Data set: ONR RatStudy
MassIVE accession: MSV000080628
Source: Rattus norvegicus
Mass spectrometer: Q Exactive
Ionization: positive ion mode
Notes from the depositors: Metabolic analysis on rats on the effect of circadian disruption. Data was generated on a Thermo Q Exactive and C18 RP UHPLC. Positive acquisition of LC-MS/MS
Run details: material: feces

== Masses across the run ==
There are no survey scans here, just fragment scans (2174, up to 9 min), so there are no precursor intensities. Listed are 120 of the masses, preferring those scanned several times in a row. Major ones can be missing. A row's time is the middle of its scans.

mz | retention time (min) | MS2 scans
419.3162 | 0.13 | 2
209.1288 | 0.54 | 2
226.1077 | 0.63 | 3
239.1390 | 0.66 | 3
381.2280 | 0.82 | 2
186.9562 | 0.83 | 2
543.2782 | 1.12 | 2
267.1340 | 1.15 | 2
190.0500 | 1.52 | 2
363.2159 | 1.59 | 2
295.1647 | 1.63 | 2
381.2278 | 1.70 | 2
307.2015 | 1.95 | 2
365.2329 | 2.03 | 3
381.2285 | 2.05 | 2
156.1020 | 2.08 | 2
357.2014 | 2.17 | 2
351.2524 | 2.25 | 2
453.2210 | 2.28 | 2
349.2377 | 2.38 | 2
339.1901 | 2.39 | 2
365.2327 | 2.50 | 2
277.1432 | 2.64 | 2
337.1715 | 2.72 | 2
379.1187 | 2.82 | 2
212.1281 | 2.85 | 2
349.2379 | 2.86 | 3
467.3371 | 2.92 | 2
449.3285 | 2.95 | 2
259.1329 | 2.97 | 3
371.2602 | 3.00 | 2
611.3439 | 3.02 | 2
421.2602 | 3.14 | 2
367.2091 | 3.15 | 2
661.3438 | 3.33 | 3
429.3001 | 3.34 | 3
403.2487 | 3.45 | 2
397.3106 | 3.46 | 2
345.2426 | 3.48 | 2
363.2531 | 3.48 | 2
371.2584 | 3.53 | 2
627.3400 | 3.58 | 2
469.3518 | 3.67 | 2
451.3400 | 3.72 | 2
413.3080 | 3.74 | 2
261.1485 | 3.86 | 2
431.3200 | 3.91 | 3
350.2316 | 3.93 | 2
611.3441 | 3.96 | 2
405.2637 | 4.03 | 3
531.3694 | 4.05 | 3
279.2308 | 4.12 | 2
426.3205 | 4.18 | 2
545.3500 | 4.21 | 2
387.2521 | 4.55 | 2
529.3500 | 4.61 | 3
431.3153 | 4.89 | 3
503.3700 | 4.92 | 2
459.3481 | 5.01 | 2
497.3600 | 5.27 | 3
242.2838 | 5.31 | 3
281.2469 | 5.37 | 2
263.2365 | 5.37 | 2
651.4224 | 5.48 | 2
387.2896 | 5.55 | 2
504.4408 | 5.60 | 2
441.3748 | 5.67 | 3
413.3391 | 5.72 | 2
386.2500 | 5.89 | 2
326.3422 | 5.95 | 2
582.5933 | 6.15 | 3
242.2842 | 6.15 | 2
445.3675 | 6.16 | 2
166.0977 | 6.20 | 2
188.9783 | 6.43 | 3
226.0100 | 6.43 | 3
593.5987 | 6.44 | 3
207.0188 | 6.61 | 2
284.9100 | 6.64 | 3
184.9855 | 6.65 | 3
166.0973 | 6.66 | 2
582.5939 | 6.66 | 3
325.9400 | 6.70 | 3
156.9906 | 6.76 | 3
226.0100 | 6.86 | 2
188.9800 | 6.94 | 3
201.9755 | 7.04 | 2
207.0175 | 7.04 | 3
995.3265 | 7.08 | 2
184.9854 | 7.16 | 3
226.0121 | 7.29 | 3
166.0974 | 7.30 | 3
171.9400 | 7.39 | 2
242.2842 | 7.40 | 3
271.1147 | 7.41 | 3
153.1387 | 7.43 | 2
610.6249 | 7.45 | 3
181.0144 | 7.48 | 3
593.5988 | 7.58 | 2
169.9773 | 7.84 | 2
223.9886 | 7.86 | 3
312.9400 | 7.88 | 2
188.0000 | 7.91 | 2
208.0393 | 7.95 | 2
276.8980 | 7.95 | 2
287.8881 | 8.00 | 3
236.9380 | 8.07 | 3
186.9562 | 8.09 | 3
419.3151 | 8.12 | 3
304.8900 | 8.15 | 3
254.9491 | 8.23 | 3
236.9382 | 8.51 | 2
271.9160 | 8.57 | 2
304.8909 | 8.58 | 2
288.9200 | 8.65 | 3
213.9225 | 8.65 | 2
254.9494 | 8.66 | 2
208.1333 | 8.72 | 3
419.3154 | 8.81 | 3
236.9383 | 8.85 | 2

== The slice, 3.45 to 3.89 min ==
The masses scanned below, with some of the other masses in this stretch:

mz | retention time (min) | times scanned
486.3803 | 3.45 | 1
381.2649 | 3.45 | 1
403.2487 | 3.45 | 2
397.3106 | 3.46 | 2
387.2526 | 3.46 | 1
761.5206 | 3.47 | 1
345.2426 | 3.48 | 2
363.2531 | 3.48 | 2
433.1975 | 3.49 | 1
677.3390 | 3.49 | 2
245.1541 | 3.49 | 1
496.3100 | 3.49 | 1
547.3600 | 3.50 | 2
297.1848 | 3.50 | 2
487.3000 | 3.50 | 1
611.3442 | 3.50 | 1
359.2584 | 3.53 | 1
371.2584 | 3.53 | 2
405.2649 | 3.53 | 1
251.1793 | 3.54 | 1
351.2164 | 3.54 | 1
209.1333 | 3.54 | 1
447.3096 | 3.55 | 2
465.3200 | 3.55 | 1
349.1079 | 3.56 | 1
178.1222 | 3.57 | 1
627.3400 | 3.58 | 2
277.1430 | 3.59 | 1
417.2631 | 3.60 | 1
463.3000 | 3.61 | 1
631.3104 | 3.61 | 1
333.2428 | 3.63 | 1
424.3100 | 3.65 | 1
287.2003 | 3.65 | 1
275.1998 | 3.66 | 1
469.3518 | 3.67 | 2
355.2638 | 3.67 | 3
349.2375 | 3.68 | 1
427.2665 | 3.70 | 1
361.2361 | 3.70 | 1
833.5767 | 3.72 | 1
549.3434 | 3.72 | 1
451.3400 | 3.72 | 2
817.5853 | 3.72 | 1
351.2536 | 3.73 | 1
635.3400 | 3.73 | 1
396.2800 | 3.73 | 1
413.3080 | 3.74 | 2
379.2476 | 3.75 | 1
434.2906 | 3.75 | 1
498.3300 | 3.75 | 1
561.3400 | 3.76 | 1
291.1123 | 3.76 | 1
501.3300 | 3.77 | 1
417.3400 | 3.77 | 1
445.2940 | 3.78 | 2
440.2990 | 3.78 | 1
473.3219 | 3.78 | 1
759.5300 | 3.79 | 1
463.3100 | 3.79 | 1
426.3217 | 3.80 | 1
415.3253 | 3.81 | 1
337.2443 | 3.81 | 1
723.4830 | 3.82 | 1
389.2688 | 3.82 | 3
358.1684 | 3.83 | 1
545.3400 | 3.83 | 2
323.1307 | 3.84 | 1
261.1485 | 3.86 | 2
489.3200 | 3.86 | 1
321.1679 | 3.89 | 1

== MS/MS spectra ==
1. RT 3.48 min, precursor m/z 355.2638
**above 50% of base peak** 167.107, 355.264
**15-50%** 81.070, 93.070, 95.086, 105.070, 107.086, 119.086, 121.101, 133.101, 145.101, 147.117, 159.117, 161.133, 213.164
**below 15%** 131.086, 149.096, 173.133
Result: Ion formula C24H35O2+; adduct and structure open. Estimated probability 1.00. Class: Steroids and steroid derivatives. May be an in-source fragment.

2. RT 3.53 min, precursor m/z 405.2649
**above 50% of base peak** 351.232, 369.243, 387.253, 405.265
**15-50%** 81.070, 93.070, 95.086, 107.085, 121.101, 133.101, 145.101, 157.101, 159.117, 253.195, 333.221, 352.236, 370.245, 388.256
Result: Ion formula C24H37O5+; adduct and structure open. Estimated probability 1.00. Class: Steroids and steroid derivatives.

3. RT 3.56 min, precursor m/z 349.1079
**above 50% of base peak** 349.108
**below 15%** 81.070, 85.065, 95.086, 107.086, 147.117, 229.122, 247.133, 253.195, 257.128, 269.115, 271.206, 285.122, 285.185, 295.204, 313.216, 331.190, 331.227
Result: Ion C16H22NaO5S+, likely [M+Na]+ of C16H22O5S; structure open. Estimated probability 0.92.

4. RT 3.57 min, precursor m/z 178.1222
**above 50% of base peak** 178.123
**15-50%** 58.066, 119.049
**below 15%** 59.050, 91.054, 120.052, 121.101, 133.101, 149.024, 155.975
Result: Ion formula C11H16NO+; adduct and structure open. Estimated probability 1.00.
Candidates for C11H16NO [M]+, with the chance of each:
(3-formylphenyl)methyl-trimethylazanium, C[N+](C)(C)Cc1cccc(C=O)c1 (0.30)
(2-formylphenyl)methyl-trimethylazanium, C[N+](C)(C)Cc1ccccc1C=O (0.27)
trimethyl(phenacyl)azanium, C[N+](C)(C)CC(=O)c1ccccc1 (0.16)
(4-formylphenyl)methyl-trimethylazanium, C[N+](C)(C)Cc1ccc(C=O)cc1 (0.04)
something else (0.23)

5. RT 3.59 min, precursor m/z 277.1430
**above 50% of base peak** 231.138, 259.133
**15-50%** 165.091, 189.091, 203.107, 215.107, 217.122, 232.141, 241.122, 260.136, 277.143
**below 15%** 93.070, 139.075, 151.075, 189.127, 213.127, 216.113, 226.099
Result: Ion formula C16H21O4+; adduct and structure open. Estimated probability 1.00.

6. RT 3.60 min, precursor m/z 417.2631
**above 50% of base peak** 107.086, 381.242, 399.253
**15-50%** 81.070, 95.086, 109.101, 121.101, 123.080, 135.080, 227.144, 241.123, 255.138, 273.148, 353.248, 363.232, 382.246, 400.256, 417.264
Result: Ion formula C25H37O5+; adduct and structure open. Estimated probability 1.00. Class: Prenol lipids.

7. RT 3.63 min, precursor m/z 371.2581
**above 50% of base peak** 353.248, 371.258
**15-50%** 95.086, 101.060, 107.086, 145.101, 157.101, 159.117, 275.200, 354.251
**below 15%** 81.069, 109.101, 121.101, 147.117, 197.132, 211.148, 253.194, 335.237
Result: Ion formula C24H35O3+; adduct and structure open. Estimated probability 1.00. Class: Steroids and steroid derivatives.

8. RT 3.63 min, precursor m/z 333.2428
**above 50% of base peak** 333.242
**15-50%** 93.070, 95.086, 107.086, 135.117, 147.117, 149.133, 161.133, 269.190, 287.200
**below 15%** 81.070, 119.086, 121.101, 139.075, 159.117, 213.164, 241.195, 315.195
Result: Ion C21H33O3+, likely [M+H]+ of C21H32O3; structure open. Estimated probability 0.76.
Candidates, with the chance of each:
5beta-dihydrodeoxycorticosterone, CC12CCC(=O)CC1CCC1C2CCC2(C)C(C(=O)CO)CCC12 as [M+H]+ (0.15)
oxymetholone, CC12CC(=CO)C(=O)CC1CCC1C2CCC2(C)C1CCC2(C)O as [M+H]+ (0.12)
Alfaxalone, CC(=O)C1CCC2C3CCC4CC(O)CCC4(C)C3C(=O)CC12C as [M+H]+ (0.06)
Tetrahydrodeoxycortisol, CC12CCC(O)CC1CCC1C2CCC2(C)C1CCC2(O)C(=O)CO as [M+H-H2O]+ (0.04)
something else (0.63)

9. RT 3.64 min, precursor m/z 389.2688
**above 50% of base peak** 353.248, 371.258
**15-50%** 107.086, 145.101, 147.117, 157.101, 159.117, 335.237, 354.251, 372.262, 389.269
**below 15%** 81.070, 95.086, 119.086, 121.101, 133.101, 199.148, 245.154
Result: Ion formula C24H37O4+; adduct and structure open. Estimated probability 1.00. Class: Steroids and steroid derivatives.

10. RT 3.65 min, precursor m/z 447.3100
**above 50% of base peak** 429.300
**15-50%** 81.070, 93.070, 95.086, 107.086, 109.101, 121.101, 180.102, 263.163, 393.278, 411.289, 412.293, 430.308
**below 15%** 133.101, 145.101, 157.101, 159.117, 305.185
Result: Ion formula C27H43O5+; adduct and structure open. Estimated probability 1.00.
Candidates for C27H44O6 [M+H-H2O]+, with the chance of each:
Ecdysone, CC(C(O)CCC(C)(C)O)C1CCC2(O)C3=CC(=O)C4CC(O)C(O)CC4(C)C3CCC12C (0.20)
something else (0.80)

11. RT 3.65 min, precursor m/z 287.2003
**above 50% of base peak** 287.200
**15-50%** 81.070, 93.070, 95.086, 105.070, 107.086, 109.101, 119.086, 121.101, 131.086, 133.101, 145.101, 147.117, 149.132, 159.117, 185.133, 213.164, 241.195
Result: Ion formula C19H27O2+; adduct and structure open. Estimated probability 0.99.

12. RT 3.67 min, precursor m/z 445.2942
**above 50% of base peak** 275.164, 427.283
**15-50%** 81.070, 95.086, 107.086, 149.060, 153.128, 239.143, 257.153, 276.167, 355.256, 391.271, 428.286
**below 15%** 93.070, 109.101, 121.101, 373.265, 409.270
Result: Ion formula C27H41O5+; adduct and structure open. Estimated probability 0.99.

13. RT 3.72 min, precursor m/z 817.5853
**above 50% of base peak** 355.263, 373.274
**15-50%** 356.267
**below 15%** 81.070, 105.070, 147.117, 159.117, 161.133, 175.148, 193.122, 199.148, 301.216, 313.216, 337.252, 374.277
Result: Ion formula C48H81O10+; adduct and structure open. Estimated probability 1.00.

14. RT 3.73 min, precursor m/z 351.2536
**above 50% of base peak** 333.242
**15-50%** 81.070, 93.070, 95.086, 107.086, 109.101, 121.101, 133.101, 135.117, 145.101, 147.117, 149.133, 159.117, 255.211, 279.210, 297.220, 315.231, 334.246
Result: Level 3: related to the [M+H-H2O]+ ion of aphidicolin, CC1(CO)C(O)CCC2(C)C1CCC1CC3CC12CCC3(O)CO, with +CH2O (+30.0106 Da). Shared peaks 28, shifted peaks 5. Ion formula C21H35O4+. The link is tentative.

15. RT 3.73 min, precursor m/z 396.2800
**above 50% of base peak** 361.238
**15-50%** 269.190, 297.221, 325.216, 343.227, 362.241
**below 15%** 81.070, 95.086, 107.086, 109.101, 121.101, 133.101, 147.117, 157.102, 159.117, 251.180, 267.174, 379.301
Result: By mass alone: 157.102 C12H13+, 109.101 C8H13+, 107.086 C8H11+, 95.086 C7H11+, 81.070 C6H9+.

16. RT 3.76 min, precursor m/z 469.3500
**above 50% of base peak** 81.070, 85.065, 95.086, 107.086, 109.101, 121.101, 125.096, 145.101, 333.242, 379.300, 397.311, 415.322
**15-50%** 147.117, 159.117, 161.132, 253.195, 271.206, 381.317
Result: Ion C27H49O6+, likely [M+H]+ of C27H48O6; structure open. A better scan would help confirm this. Estimated probability 0.75.

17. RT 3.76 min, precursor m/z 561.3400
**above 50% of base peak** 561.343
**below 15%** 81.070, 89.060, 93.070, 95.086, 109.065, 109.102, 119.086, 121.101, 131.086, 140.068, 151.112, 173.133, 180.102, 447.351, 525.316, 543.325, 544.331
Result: Ion formula probably C30H50NaO8+. A better scan would help confirm this. Estimated probability 0.66.

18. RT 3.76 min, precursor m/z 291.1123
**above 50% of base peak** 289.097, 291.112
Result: Ranked ion formulas (unconfirmed): C10H19N4O4S+ 0.09.

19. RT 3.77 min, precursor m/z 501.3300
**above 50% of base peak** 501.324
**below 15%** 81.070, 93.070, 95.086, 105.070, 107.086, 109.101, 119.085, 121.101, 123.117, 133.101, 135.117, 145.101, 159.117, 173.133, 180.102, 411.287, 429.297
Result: Ranked ion formulas (unconfirmed): C29H45N2O5+ 0.09. By mass alone: 145.101 C11H13+, 109.101 C8H13+, 107.086 C8H11+, 95.086 C7H11+, 81.070 C6H9+.

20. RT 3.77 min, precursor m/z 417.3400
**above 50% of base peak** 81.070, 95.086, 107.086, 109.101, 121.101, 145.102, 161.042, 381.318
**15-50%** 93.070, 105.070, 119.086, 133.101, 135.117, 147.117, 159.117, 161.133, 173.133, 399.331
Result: Ranked ion formulas (unconfirmed): C24H49O3S+ 0.54. Top candidate: [M+H]+ of C24H48O3S. Precursor loses H2O to 399.331, 2 H2O to 381.318. By mass alone: 145.102 C11H13+, 109.101 C8H13+, 107.086 C8H11+, 95.086 C7H11+, 81.070 C6H9+.

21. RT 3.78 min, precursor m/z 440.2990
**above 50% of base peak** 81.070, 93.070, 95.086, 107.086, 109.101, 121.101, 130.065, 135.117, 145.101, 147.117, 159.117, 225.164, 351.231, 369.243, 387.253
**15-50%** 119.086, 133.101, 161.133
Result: Ion formula probably C24H42NO6+. Estimated probability 0.70.

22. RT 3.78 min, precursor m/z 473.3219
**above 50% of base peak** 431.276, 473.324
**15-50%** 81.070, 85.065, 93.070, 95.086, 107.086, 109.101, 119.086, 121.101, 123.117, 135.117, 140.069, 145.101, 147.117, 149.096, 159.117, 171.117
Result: Ion C27H46NaO5+, likely [M+Na]+ of C27H46O5; structure open. Estimated probability 0.74.
Candidates for C27H46O5 [M+Na]+, with the chance of each:
CC(C)OC(=O)CCC(C)C1CCC2C3C(O)C(O)C4CC(O)CCC4(C)C3CCC12C (0.14)
CCCOC(=O)CCC(C)C1CCC2C3C(O)CC4CC(O)CCC4(C)C3CC(O)C12C (0.03)
something else (0.83)

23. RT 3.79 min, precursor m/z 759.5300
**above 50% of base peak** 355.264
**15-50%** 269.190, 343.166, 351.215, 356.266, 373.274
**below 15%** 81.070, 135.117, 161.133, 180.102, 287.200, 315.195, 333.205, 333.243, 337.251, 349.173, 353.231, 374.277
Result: By mass alone: 161.133 C12H17+, 135.117 C10H15+, 81.070 C6H9+.

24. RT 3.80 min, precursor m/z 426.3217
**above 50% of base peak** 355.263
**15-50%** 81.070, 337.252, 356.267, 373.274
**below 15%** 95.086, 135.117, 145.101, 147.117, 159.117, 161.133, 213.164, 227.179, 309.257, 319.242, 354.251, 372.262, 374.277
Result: C24H40O5, [M+NH4]+: cholic acid or an isomer (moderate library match). CC(CCC(=O)O)C1CCC2C3C(O)CC4CC(O)CCC4(C)C3CC(O)C12C

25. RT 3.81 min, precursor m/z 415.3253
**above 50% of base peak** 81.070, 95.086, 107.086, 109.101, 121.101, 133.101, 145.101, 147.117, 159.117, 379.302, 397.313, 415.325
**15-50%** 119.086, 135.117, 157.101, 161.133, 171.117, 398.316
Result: Ranked ion formulas (unconfirmed): C24H47O3S+ 0.30. Precursor loses H2O to 397.313. By mass alone: 159.117 C12H15+, 145.101 C11H13+, 109.101 C8H13+, 95.086 C7H11+, 81.070 C6H9+.

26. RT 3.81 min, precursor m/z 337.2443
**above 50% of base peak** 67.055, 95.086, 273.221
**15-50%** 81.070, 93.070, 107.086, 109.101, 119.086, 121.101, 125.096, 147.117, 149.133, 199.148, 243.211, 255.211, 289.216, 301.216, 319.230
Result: By mass alone: 109.101 C8H13+, 107.086 C8H11+, 95.086 C7H11+, 81.070 C6H9+, 67.055 C5H7+.

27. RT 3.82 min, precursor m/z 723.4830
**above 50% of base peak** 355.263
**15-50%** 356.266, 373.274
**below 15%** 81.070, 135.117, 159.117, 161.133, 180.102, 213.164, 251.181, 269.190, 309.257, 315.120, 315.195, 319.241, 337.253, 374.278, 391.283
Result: By mass alone: 161.133 C12H17+, 159.117 C12H15+, 135.117 C10H15+, 81.070 C6H9+.

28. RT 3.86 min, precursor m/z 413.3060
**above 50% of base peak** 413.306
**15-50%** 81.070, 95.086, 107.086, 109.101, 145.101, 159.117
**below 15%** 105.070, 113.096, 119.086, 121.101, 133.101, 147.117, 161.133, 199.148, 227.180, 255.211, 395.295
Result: Ion formula C27H41O3+; adduct and structure open. Estimated probability 1.00. Class: Steroids and steroid derivatives.

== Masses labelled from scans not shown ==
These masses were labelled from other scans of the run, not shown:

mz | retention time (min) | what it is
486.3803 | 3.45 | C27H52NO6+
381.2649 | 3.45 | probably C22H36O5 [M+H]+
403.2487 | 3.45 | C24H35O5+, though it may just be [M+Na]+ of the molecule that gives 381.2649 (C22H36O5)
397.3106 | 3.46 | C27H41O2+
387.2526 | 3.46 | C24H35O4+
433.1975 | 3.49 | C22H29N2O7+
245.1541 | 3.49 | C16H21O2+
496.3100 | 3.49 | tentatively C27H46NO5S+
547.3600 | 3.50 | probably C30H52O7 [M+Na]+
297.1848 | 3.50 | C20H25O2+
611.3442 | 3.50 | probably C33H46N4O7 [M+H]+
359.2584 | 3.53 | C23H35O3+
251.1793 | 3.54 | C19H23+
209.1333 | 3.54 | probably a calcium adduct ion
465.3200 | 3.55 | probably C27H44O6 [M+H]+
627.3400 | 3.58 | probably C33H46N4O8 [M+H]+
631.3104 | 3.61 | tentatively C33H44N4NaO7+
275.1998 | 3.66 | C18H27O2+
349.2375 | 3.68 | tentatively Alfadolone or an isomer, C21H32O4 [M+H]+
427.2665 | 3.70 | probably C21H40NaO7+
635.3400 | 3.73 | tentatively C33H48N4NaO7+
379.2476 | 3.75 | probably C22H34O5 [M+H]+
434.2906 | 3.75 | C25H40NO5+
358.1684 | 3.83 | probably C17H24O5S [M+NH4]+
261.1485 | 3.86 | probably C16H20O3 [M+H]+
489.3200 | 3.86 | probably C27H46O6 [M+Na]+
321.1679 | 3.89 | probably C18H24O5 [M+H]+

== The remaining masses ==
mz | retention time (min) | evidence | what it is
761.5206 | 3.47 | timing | probably [2M+H]+ of the molecule that gives 381.2649 (C22H36O5)
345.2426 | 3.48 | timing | probably [M+H-2H2O]+ of the molecule that gives 381.2649 (C22H36O5)
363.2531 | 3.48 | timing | probably [M+H-H2O]+ of the molecule that gives 381.2649 (C22H36O5)
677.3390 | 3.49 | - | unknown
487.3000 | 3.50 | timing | probably [M+Na]+ of the molecule that gives 465.3200 (C27H44O6)
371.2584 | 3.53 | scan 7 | C24H35O3+
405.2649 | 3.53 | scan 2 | C24H37O5+
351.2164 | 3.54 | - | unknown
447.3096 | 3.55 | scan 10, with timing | probably [M+H-H2O]+ of the molecule that gives 465.3200 (C27H44O6)
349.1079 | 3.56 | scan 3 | probably C16H22O5S [M+Na]+
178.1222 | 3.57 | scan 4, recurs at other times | C11H16NO+ (perhaps background, or a peak's tail)
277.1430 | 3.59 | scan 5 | C16H21O4+
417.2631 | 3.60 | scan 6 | C25H37O5+
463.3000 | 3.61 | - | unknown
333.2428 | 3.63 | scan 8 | probably C21H32O3 [M+H]+
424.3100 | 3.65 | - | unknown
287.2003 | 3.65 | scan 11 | C19H27O2+
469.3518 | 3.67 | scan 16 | probably C27H48O6 [M+H]+
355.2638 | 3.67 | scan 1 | C24H35O2+
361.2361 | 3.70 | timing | probably [M+H-H2O]+ of the molecule that gives 379.2476 (C22H34O5)
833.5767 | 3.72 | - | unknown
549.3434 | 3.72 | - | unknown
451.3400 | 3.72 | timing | probably [M+H]+ of the molecule that gives 473.3219 (C27H46O5)
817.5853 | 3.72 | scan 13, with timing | probably [2M+H]+ of the molecule that gives 426.3217 (tentatively cholic acid or an isomer)
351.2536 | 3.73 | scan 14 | C21H35O4+
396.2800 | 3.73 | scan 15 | unknown
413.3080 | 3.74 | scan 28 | C27H41O3+
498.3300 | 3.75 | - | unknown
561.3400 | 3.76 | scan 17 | tentatively C30H50NaO8+
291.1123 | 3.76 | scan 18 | unknown
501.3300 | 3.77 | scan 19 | unknown
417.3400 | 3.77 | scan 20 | unknown
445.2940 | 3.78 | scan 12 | C27H41O5+
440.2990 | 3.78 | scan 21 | tentatively C24H42NO6+
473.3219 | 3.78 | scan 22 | probably C27H46O5 [M+Na]+
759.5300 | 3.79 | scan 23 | unknown
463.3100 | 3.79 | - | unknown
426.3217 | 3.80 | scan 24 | tentatively cholic acid or an isomer, C24H40O5 [M+NH4]+
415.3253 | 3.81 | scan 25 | unknown
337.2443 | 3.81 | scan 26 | unknown
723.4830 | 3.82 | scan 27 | unknown
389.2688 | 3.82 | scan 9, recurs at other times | C24H37O4+ (perhaps background, or a peak's tail)
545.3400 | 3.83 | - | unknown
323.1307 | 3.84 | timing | probably [M+H-H2O]+ of the molecule that gives 358.1684 (C17H24O5S)

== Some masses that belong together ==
- At 3.45 min, 4 masses probably come from one molecule, C22H36O5: 381.2649 [M+H]+, 363.2531 [M+H-H2O]+, 345.2426 [M+H-2H2O]+ and 761.5206 [2M+H]+.
- At 3.55 min, 3 masses probably come from one molecule, C27H44O6: 465.3200 [M+H]+, 487.3000 [M+Na]+ and 447.3096 [M+H-H2O]+.
- At 3.75 min, 2 masses probably come from one molecule, C22H34O5: 379.2476 [M+H]+ and 361.2361 [M+H-H2O]+.
- At 3.78 min, 2 masses probably come from one molecule, C27H46O5: 473.3219 [M+Na]+ and 451.3400 [M+H]+.
- At 3.80 min, 2 masses probably come from one molecule, tentatively cholic acid or an isomer (C24H40O5): 426.3217 [M+NH4]+ and 817.5853 [2M+H]+.
- At 3.83 min, 2 masses probably come from one molecule, C17H24O5S: 358.1684 [M+NH4]+ and 323.1307 [M+H-H2O]+.